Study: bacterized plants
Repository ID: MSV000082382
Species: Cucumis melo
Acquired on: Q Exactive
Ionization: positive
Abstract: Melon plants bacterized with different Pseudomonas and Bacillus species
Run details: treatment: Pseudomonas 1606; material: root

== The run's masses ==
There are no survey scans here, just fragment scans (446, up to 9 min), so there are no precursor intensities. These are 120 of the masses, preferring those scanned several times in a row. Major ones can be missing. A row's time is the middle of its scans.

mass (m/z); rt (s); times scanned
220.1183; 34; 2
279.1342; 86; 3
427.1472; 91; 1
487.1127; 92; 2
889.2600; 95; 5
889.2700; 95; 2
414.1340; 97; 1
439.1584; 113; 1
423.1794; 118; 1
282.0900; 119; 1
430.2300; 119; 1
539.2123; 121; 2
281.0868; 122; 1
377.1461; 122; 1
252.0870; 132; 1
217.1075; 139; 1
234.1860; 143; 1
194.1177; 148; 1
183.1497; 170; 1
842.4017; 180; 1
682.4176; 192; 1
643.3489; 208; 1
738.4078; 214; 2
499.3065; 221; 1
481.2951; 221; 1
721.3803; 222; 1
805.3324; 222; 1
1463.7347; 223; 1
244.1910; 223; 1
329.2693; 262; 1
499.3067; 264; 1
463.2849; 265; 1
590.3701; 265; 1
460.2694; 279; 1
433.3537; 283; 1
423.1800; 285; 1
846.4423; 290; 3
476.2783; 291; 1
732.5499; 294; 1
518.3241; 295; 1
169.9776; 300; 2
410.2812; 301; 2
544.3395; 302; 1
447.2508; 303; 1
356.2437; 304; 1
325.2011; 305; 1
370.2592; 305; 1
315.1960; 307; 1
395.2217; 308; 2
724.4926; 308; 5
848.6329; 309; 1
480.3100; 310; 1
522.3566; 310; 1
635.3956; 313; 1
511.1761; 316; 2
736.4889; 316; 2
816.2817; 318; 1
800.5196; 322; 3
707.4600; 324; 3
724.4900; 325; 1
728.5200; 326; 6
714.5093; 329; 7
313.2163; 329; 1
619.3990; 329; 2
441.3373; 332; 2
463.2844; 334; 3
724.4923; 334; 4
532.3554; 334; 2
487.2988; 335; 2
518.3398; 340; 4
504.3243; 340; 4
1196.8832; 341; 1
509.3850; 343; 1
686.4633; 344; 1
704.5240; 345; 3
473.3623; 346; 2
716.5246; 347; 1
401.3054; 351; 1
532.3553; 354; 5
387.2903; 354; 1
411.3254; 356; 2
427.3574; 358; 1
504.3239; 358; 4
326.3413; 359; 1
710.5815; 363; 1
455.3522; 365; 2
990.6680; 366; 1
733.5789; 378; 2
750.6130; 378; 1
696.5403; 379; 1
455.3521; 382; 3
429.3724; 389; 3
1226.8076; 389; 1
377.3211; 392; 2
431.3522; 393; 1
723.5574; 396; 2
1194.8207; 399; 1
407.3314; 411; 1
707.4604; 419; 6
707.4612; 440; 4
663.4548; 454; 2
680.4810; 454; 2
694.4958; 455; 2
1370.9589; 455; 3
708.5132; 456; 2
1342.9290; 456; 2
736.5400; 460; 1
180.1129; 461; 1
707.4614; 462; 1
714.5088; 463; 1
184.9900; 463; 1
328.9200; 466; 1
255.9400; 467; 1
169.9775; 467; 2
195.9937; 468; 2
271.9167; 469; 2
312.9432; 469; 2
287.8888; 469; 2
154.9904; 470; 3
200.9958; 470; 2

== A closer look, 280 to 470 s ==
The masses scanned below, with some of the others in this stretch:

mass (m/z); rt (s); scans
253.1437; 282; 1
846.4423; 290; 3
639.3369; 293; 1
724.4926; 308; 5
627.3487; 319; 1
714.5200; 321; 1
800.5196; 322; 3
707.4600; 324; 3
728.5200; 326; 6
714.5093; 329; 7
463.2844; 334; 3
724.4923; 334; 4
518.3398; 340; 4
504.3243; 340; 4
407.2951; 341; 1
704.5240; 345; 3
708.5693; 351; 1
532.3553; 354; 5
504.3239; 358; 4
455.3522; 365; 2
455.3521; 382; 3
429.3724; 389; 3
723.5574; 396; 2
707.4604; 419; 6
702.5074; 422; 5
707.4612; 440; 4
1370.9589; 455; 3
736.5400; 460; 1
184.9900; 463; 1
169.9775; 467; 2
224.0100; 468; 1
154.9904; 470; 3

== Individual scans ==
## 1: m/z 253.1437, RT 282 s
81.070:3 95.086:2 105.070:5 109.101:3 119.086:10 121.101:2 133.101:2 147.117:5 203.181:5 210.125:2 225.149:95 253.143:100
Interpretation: C14H21O4+; most likely C14H20O4 as [M+H]+. No structure assigned. (p = 0.89).
Peak assignments:
- m/z 105.070 C8H9+
- m/z 119.086 C9H11+
- m/z 147.117 C11H15+
- m/z 225.149 C13H21O3+
- m/z 253.143 C14H21O4+ precursor

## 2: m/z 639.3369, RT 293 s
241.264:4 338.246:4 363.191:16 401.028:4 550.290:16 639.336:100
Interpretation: Ion formula probably C32H48N4NaO8+. (p = 0.61).
Peak assignments:
- m/z 241.264 C15H33N2+
- m/z 639.336 C32H48N4NaO8+ precursor

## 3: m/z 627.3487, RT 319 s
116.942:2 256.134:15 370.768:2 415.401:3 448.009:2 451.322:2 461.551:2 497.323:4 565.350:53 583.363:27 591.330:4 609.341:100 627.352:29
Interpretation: Tentative formulas, best first: C31H51N2O11+, score 0.39.

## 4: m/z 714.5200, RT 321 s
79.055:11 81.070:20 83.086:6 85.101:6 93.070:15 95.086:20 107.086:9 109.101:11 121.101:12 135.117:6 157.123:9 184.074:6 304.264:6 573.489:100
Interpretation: Small ions: 157.123 C9H17O2+, 135.117 C10H15+, 121.101 C9H13+, 109.101 C8H13+, 107.086 C8H11+, 95.086 C7H11+, 93.070 C7H9+, 85.101 C6H13+, 83.086 C6H11+, 81.070 C6H9+, 79.055 C6H7+. Tentative formulas, best first: C39H72NO10+, score 0.13.

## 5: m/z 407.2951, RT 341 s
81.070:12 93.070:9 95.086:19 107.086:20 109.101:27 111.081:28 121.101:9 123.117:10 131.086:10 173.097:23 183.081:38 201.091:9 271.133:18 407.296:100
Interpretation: Ion formula probably C28H39O2+. (p = 0.53).
Peak assignments:
- m/z 81.070 C6H9+
- m/z 93.070 C7H9+
- m/z 95.086 C7H11+
- m/z 107.086 C8H11+
- m/z 109.101 C8H13+
- m/z 111.081 C7H11O+
- m/z 121.101 C9H13+
- m/z 123.117 C9H15+
- m/z 131.086 C10H11+
- m/z 173.097 C12H13O+
- m/z 183.081 C13H11O+
- m/z 201.091 C13H13O2+
- m/z 407.296 C28H39O2+ precursor

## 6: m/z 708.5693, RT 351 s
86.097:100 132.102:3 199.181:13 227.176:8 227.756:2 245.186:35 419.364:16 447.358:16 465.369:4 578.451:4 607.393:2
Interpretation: Small ions: 86.097 C5H12N+. Tentative formulas, best first: C44H74N3O4+, score 0.13.

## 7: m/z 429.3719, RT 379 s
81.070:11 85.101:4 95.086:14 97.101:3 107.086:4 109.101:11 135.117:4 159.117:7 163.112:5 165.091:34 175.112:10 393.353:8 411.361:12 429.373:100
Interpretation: [M+H]+ of C29H48O2; a weak lead is CCC(CCC(C)C1CCC2C3C(=O)C=C4CC(O)CCC4(C)C3CCC12C)C(C)C or something close to it. (p = 0.51). Class: Steroids and steroid derivatives.
Ranked candidates for C29H48O2 [M+H]+:
- CCC(CCC(C)C1CCC2C3C(=O)C=C4CC(O)CCC4(C)C3CCC12C)C(C)C, p=36%
- Stigmastane-3,6-dione, CCC(CCC(C)C1CCC2C3CC(=O)C4CC(=O)CCC4(C)C3CCC12C)C(C)C, p=5%
- CCC(CCC(C)C1CCC2C3C(C=O)=C4CC(O)CCC4(C)C3CCC12C)C(C)C, p=5%
- CCC(CCC(C)C1CCC2C3C(=O)C(=O)C4CCCCC4(C)C3CCC12C)C(C)C, p=4%
- CC(C)C(CCO)CCC(C)C1CCC2C3C(=O)C=C4CCCCC4(C)C3CCC12C, p=3%
- other, p=47%
Peak assignments:
- m/z 81.070 C6H9+
- m/z 85.101 C6H13+
- m/z 95.086 C7H11+
- m/z 97.101 C7H13+
- m/z 107.086 C8H11+
- m/z 109.101 C8H13+
- m/z 135.117 C10H15+
- m/z 159.117 C12H15+
- m/z 163.112 C11H15O+
- m/z 165.091 C10H13O2+
- m/z 175.112 C12H15O+
- m/z 393.353 C29H45+
- m/z 411.361 C29H47O+
- m/z 429.373 C29H49O2+ precursor

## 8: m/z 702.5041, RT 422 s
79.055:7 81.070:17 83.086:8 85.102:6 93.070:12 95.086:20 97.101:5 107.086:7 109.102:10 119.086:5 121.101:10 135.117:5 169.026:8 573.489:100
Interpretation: [M+NH4]+ of C38H69O8P; a weak lead is CCC=CCC=CCC=CCCCCCCCC(=O)OC(COC(=O)CCCCCCCCCCCCCCC)COP(=O)(O)OC or something close to it. (p = 0.62). Class: Glycerophospholipids.
Peak assignments:
- m/z 79.055 C6H7+
- m/z 81.070 C6H9+
- m/z 83.086 C6H11+
- m/z 85.102 C6H13+
- m/z 93.070 C7H9+
- m/z 95.086 C7H11+
- m/z 97.101 C7H13+
- m/z 107.086 C8H11+
- m/z 109.102 C8H13+
- m/z 119.086 C9H11+
- m/z 121.101 C9H13+
- m/z 135.117 C10H15+
- m/z 169.026 C4H10O5P+
- m/z 573.489 C37H65O4+

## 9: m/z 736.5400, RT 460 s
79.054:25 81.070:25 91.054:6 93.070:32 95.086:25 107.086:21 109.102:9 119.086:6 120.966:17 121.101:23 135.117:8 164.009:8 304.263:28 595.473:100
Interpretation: Small ions: 135.117 C10H15+, 121.101 C9H13+, 119.086 C9H11+, 109.102 C8H13+, 107.086 C8H11+, 95.086 C7H11+, 93.070 C7H9+, 91.054 C7H7+, 81.070 C6H9+, 79.054 C6H7+.

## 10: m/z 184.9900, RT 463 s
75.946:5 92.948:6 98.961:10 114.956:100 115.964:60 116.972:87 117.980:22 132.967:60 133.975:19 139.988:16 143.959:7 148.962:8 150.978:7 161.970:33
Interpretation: Reads as inorganic or metal-containing ion. (p = 0.80)

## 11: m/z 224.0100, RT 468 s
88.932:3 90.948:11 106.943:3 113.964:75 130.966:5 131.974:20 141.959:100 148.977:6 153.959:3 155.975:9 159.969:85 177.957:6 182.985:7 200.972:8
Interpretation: Reads as inorganic or metal-containing ion. (p = 0.80)

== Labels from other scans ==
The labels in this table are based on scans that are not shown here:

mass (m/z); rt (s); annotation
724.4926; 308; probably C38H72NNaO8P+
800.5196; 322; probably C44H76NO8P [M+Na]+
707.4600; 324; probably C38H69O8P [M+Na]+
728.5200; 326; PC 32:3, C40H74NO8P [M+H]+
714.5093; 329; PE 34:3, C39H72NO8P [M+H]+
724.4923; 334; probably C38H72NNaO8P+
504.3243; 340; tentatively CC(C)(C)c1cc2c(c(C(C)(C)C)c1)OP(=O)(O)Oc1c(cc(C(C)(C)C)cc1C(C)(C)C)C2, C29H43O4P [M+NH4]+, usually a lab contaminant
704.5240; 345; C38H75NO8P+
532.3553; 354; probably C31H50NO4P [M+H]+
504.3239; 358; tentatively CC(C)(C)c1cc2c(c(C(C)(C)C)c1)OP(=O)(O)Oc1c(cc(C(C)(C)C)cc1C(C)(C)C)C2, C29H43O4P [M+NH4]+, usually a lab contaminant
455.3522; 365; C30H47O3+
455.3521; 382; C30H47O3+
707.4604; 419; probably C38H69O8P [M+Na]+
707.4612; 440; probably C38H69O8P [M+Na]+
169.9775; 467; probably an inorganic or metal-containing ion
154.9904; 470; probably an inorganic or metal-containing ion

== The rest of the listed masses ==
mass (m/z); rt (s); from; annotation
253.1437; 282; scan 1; probably C14H20O4 [M+H]+
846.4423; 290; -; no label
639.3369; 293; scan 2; tentatively C32H48N4NaO8+
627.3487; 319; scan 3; no label
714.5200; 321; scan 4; no label
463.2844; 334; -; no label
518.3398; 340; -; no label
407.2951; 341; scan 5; tentatively C28H39O2+
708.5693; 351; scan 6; no label
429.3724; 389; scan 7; tentatively CCC(CCC(C)C1CCC2C3C(=O)C=C4CC(O)CCC4(C)C3CCC12C)C(C)C or an isomer, C29H48O2 [M+H]+
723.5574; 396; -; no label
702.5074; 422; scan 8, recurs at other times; tentatively CCC=CCC=CCC=CCCCCCCCC(=O)OC(COC(=O)CCCCCCCCCCCCCCC)COP(=O)(O)OC or an isomer, C38H69O8P [M+NH4]+ (perhaps background, or a peak's tail)
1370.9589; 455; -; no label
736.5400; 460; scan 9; no label
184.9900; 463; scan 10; probably an inorganic or metal-containing ion
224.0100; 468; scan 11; probably an inorganic or metal-containing ion